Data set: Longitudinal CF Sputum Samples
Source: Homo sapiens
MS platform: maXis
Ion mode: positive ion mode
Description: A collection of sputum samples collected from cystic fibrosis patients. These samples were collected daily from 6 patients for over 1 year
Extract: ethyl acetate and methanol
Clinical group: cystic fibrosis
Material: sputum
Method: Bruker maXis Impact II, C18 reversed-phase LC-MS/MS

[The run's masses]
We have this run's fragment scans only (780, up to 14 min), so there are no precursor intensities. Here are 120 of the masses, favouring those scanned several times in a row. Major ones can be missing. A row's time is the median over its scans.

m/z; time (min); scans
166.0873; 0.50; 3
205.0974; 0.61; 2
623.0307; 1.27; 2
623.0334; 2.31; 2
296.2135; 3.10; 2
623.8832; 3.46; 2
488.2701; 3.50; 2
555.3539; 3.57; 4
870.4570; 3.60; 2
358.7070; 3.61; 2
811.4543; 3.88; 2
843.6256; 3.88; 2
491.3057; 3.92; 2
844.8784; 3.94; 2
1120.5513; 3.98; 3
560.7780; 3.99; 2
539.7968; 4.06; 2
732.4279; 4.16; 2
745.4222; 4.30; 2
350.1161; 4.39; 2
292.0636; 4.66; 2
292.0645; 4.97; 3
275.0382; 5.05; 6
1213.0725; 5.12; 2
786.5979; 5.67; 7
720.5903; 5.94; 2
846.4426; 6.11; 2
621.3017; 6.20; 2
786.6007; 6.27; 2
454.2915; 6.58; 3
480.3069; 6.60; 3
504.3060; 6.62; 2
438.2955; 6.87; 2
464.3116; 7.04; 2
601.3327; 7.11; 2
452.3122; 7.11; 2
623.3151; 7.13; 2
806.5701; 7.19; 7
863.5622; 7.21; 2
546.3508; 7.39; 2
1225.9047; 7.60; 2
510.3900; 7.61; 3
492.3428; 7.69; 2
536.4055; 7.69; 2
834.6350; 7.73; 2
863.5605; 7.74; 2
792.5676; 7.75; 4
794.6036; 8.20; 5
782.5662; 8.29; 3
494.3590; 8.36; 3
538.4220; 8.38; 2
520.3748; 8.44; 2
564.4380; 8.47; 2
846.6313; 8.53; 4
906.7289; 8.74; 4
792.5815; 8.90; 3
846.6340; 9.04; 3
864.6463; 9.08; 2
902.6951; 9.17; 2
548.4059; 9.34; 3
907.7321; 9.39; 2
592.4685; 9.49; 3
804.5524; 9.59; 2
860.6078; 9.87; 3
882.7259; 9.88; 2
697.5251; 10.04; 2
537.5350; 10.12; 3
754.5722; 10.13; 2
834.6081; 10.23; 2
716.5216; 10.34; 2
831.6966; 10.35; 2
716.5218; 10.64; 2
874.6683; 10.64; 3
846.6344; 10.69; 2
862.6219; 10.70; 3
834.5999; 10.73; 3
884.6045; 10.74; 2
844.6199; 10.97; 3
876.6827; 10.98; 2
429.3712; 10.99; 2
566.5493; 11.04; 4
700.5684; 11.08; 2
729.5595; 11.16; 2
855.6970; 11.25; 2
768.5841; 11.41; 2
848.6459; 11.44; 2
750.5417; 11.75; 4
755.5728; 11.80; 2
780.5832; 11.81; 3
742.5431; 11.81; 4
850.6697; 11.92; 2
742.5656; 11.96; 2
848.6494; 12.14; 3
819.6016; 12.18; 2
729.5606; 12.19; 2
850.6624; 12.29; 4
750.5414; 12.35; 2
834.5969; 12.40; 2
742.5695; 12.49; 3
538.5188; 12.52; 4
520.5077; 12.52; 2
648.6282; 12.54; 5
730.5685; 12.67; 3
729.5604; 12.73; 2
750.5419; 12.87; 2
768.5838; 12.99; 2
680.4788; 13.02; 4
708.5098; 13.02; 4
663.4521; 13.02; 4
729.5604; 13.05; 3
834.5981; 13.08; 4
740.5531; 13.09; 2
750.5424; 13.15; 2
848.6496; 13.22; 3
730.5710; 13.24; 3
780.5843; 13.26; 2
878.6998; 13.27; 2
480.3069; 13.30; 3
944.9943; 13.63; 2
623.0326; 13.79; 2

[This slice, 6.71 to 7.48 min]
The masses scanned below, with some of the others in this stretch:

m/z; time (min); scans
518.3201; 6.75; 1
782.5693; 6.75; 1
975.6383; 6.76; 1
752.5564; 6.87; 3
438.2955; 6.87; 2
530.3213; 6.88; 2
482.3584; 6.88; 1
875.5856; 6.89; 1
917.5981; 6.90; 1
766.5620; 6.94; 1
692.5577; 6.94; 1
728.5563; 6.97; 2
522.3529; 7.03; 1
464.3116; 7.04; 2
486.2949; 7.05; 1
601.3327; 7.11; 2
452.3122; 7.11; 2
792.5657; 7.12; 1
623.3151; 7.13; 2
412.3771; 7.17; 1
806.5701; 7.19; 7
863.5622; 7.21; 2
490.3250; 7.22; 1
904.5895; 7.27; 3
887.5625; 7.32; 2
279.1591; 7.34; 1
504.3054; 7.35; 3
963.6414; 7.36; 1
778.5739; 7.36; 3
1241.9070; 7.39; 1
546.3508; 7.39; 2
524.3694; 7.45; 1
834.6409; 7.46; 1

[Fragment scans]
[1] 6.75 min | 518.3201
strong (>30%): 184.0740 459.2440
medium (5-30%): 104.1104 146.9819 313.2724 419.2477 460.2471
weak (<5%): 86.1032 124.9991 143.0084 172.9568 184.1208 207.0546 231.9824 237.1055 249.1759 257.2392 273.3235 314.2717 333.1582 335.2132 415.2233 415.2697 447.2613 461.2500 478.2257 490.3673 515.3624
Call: Ion formula C24H50NNaO7P+; adduct and structure open. (p = 1.00).
Annotated peaks:
- 459.2440 = C21H41NaO7P+ (C3H9N lost)
- 313.2724 = C19H37O3+
- 146.9819 = C2H5NaO4P+

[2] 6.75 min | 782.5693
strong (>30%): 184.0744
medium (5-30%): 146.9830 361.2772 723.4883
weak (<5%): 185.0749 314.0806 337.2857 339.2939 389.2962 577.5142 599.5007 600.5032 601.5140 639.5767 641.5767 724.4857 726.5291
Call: Ion formula C42H82NNaO8P+; adduct and structure open. (p = 0.97).
Annotated peaks:
- 723.4883 = C39H73NaO8P+ (C3H9N lost)
- 146.9830 = C4H4O4P+

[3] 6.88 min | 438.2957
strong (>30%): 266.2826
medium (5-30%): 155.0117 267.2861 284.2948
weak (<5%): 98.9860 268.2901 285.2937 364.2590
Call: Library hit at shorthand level: LPE O-16:1 | C21H44NO6P | [M+H]+. Double-bond position and branching are not determined.
Annotated peaks:
- 364.2590 = C18H39NO4P+ (C3H6O2 lost)
- 284.2948 = C18H38NO+
- 266.2826 = C18H36N+

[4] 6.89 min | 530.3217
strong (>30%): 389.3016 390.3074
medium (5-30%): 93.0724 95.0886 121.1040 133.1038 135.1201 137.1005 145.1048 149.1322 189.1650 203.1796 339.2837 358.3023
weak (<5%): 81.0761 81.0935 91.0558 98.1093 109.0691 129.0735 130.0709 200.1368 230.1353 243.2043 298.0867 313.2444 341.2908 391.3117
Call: Level 3: LPE 22:4 | C27H48NO7P | [M+H]+.
Annotated peaks:
- 389.3016 = C25H41O3+
- 203.1796 = C15H23+
- 149.1322 = C11H17+

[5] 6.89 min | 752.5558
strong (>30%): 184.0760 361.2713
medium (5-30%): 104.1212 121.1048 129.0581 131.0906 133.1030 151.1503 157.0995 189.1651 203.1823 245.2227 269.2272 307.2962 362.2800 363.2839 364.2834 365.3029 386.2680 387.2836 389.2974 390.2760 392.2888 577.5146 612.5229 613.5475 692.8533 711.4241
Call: Ion formula C43H79NO7P+; adduct and structure open. (p = 0.99).
Annotated peaks:
- 577.5146 = C37H69O4+
- 392.2888 = C20H43NO4P+
- 365.3029 = C23H41O3+
- 362.2800 = C19H41NO3P+
- 361.2713 = C23H37O3+
- 269.2272 = C20H29+

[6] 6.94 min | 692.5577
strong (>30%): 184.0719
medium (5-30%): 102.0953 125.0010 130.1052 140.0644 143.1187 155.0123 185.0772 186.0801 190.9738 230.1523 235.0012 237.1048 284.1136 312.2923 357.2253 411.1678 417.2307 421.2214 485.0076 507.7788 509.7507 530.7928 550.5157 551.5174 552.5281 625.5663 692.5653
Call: [M+H]+ of PC O-30:0, C38H78NO7P (rule-based lipid annotation).
Annotated peaks:
- 692.5653 = precursor
- 550.5157 = C35H68NO3+
- 230.1523 = C15H20NO+

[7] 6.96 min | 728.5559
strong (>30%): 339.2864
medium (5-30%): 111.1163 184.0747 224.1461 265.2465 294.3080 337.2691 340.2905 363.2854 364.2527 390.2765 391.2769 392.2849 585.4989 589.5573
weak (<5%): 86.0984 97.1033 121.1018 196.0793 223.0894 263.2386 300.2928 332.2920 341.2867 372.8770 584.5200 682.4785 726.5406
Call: Ion formula C41H79NO7P+; adduct and structure open. (p = 0.99).
Annotated peaks:
- 589.5573 = C39H73O3+
- 585.4989 = C35H70O4P+
- 339.2864 = C21H39O3+
- 121.1018 = C9H13+
- 111.1163 = C8H15+

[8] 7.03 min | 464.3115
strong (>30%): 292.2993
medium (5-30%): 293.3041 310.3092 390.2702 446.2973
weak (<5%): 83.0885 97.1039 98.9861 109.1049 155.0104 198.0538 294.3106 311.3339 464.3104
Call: Tentative: LPE O-18:2 (C23H46NO6P, [M+H]+).
Annotated peaks:
- 464.3104 = precursor
- 310.3092 = C20H40NO+
- 292.2993 = C20H38N+
- 155.0104 = C3H8O5P+

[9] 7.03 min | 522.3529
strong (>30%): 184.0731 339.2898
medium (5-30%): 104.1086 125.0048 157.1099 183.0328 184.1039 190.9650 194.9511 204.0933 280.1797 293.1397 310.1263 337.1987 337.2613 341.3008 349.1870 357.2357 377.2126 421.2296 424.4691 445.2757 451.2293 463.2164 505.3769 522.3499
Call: Ion formula C26H53NO7P+; adduct and structure open. (p = 0.98).
Annotated peaks:
- 522.3499 = precursor
- 339.2898 = C21H39O3+

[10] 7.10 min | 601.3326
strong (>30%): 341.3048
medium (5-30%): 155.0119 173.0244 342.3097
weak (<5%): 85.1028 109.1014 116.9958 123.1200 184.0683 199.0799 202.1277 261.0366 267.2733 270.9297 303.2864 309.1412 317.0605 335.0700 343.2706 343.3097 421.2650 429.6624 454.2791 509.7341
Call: Tentatively the lipid LPI 18:0 (C27H53O12P, [M+H]+). (p = 0.67).
Annotated peaks:
- 341.3048 = C21H41O3+

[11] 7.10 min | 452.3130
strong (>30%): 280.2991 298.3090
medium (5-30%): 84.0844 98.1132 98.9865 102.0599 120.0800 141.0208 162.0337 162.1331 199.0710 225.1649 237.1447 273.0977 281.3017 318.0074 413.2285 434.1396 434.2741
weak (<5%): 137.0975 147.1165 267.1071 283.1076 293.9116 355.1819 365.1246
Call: Tentatively the lipid LPE O-17:1 (C22H46NO6P, [M+H]+). (p = 0.78).
Annotated peaks:
- 298.3090 = C19H40NO+
- 280.2991 = C19H38N+
- 199.0710 = C6H16O5P+
- 120.0800 = C8H10N+

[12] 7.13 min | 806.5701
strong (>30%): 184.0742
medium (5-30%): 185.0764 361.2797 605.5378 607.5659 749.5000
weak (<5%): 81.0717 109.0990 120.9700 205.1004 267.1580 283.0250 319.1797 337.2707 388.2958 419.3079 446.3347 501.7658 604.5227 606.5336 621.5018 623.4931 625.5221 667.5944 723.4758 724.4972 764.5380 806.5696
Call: Likely formula C46H80NO8P ([M+H]+, ion C46H81NO8P+). (p = 0.91).
Annotated peaks:
- 806.5696 = precursor
- 749.5000 = C42H72NO8P+•
- 607.5659 = C39H75O4+
- 388.2958 = C21H43NO3P+
- 337.2707 = C21H37O3+

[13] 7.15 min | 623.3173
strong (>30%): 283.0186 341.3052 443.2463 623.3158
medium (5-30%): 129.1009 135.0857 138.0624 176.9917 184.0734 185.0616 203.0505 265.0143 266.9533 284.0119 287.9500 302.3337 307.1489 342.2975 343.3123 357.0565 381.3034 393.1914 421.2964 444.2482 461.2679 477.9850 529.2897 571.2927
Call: Elutes with scan 10, and together they fit one molecule, C27H53O12P, as [M+H]+ there and [M+Na]+ here. From this scan alone: Precursor loses C6H10O5 to 461.2679.

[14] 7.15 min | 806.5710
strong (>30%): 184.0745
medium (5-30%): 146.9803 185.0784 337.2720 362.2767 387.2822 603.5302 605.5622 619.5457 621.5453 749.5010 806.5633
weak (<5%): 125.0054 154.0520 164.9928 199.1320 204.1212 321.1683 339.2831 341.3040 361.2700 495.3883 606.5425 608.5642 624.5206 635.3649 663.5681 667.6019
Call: Tentative composition C46H81NO8P+. (p = 0.65).
Annotated peaks:
- 806.5633 = precursor
- 667.6019 = C45H79O3+
- 663.5681 = C45H75O3+
- 621.5453 = C39H73O5+
- 606.5425 = C38H72NO4+
- 603.5302 = C39H71O4+
- 341.3040 = C21H41O3+
- 337.2720 = C21H37O3+
- 321.1683 = C18H25O5+
- 204.1212 = C9H18NO4+
- 199.1320 = C11H19O3+

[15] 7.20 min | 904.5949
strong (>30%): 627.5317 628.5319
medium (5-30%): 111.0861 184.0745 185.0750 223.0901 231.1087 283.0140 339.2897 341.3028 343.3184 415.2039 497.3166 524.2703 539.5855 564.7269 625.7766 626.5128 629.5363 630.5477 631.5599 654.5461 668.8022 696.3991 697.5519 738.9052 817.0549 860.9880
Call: Tentative composition C47H87NO13P+. This scan alone may not settle the call. (p = 0.86).
Annotated peaks:
- 697.5519 = C41H78O6P+
- 627.5317 = C41H71O4+
- 343.3184 = C21H43O3+
- 341.3028 = C21H41O3+
- 339.2897 = C21H39O3+
- 283.0140 = C15H8O4P+

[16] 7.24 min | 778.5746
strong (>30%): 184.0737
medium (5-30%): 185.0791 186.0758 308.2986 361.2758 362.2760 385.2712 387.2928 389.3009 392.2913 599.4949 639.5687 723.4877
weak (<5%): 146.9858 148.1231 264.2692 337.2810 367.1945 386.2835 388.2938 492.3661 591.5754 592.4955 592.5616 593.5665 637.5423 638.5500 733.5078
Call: Likely formula C45H80NO7P ([M+H]+, ion C45H81NO7P+). (p = 0.90). Likely class: Glycerophospholipids.
Annotated peaks:
- 639.5687 = C43H75O3+
- 387.2928 = C28H37N+•

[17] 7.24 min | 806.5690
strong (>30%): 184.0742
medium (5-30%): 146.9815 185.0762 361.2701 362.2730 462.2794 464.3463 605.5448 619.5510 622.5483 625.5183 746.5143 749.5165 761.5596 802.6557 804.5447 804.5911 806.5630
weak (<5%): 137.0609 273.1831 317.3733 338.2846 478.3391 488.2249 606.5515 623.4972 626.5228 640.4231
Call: Likely the lipid PC 38:6 (C46H80NO8P, [M+H]+). (p = 0.76).
Annotated peaks:
- 806.5630 = precursor
- 746.5143 = C43H73NO7P+ (C3H8O lost)
- 626.5228 = C37H73NO4P+
- 464.3463 = C24H51NO5P+
- 361.2701 = C23H37O3+
- 338.2846 = C24H36N+
- 273.1831 = C18H25O2+

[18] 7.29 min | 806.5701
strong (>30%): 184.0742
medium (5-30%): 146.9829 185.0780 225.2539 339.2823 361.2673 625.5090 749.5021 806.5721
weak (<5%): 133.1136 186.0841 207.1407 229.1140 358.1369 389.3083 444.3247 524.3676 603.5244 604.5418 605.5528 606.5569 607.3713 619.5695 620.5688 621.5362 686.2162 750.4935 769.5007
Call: Likely formula C46H80NO8P ([M+H]+, ion C46H81NO8P+). (p = 0.87).
Annotated peaks:
- 806.5721 = precursor
- 749.5021 = C42H72NO8P+•
- 146.9829 = C4H4O4P+

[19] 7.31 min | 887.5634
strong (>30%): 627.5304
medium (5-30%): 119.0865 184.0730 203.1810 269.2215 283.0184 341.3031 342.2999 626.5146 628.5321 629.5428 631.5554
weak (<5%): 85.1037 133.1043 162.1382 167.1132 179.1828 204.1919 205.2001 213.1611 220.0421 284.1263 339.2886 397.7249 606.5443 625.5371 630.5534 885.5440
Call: Tentatively the lipid PI 38:4 (C47H83O13P, [M+H]+). (p = 0.52).
Annotated peaks:
- 627.5304 = C41H71O4+
- 341.3031 = C21H41O3+

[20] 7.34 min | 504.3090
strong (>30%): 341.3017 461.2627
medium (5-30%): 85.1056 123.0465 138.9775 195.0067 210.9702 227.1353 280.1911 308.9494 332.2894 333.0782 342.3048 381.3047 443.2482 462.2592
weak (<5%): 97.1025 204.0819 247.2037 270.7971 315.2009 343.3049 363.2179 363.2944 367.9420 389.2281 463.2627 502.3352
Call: Tentatively the lipid LPE 20:3 (C25H46NO7P, [M+H]+). This scan alone may not settle the call. (p = 0.55).
Annotated peaks:
- 462.2592 = C22H41NO7P+ (C3H6 lost)
- 461.2627 = C23H42O7P+ (C2H5N lost)
- 341.3017 = C21H41O3+
- 280.1911 = C16H26NO3+

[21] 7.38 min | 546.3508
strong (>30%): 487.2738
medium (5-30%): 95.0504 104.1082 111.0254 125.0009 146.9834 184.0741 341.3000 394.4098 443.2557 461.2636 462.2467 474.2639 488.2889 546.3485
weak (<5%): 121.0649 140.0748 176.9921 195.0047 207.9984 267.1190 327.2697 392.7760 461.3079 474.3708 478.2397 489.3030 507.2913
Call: Tentatively the lipid LPC 18:0 (C26H54NO7P, [M+Na]+).

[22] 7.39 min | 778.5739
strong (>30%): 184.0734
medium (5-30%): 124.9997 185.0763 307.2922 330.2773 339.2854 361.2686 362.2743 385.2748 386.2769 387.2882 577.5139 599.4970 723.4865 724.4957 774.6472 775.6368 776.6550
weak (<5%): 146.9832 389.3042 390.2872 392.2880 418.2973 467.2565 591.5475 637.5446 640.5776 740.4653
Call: Tentative composition C45H81NO7P+.
Annotated peaks:
- 577.5139 = C37H69O4+
- 389.3042 = C25H41O3+
- 387.2882 = C25H39O3+
- 330.2773 = C22H36NO+
- 146.9832 = C4H4O4P+
- 124.9997 = C2H6O4P+

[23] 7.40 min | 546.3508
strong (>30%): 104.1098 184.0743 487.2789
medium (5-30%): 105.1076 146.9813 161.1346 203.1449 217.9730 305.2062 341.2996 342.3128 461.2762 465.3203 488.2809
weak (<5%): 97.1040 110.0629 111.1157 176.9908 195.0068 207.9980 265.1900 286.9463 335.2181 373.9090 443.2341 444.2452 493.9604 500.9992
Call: Tentatively the lipid LPC 18:0 (C26H54NO7P, [M+Na]+). (p = 0.52).
Annotated peaks:
- 487.2789 = C23H45NaO7P+ (C3H9N lost)
- 444.2452 = C20H40NNaO6P+
- 176.9908 = C3H7NaO5P+
- 146.9813 = C2H5NaO4P+

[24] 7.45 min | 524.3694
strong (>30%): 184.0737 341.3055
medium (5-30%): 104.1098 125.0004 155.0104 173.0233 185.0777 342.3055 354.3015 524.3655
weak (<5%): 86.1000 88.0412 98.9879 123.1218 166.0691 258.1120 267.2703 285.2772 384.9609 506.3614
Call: Elutes with scan 21, and together they fit one molecule, C26H54NO7P, as [M+Na]+ there and [M+H]+ here. [M+H]+ of C26H54NO7P. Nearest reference: LPC 18:0; the fit is partial.
Annotated peaks:
- 524.3655 = precursor
- 506.3614 = C26H53NO6P+ (H2O lost)
- 341.3055 = C21H41O3+
- 125.0004 = C2H6O4P+

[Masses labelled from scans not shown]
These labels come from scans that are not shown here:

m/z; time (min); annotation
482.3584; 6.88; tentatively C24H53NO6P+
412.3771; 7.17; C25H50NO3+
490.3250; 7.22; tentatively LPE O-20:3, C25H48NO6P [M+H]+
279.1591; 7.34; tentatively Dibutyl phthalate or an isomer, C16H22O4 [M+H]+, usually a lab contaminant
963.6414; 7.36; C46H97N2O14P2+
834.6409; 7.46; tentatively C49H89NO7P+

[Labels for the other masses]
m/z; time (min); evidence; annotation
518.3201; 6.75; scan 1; C24H50NNaO7P+
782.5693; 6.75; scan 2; C42H82NNaO8P+
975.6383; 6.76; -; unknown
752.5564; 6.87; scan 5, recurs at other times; C43H79NO7P+ (perhaps background, or a peak's tail)
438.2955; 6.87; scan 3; putatively LPE O-16:1, C21H44NO6P [M+H]+
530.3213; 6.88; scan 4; LPE 22:4, C27H48NO7P [M+H]+
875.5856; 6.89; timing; probably [2M+H]+ of the molecule that gives 438.2955 (putatively LPE O-16:1)
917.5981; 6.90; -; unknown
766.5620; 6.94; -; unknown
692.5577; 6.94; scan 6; PC O-30:0, C38H78NO7P [M+H]+
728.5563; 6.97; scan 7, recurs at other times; C41H79NO7P+ (perhaps background, or a peak's tail)
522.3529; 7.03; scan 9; C26H53NO7P+
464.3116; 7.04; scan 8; tentatively LPE O-18:2 or an isomer, C23H46NO6P [M+H]+
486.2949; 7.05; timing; probably [M+Na]+ of the molecule that gives 464.3116 (tentatively LPE O-18:2 or an isomer)
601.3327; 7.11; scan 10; tentatively LPI 18:0, C27H53O12P [M+H]+
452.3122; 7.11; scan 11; tentatively LPE O-17:1, C22H46NO6P [M+H]+
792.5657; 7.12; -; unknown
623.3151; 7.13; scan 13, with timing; probably [M+Na]+ of the molecule that gives 601.3327 (tentatively LPI 18:0)
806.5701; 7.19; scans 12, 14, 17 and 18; likely PC 38:6, C46H80NO8P [M+H]+
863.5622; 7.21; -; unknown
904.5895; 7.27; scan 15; tentatively C47H87NO13P+
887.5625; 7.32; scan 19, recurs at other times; tentatively PI 38:4, C47H83O13P [M+H]+ (perhaps background, or a peak's tail)
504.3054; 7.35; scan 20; tentatively LPE 20:3, C25H46NO7P [M+H]+
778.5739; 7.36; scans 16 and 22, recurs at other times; probably C45H80NO7P [M+H]+ (perhaps background, or a peak's tail)
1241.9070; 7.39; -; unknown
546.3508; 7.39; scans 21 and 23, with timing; probably [M+Na]+ of the molecule that gives 524.3694 (tentatively LPC 18:0 or an isomer)
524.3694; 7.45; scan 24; tentatively LPC 18:0 or an isomer, C26H54NO7P [M+H]+

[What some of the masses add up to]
- At 6.87 min, 2 masses probably come from one molecule, putatively LPE O-16:1 (C21H44NO6P): 438.2955 [M+H]+ and 875.5856 [2M+H]+.
- At 7.04 min, 2 masses probably come from one molecule, tentatively LPE O-18:2 or an isomer (C23H46NO6P): 464.3116 [M+H]+ and 486.2949 [M+Na]+.
- At 7.11 min, 2 masses probably come from one molecule, tentatively LPI 18:0 (C27H53O12P): 601.3327 [M+H]+ and 623.3151 [M+Na]+.
- At 7.45 min, 2 masses probably come from one molecule, tentatively LPC 18:0 or an isomer (C26H54NO7P): 524.3694 [M+H]+ and 546.3508 [M+Na]+.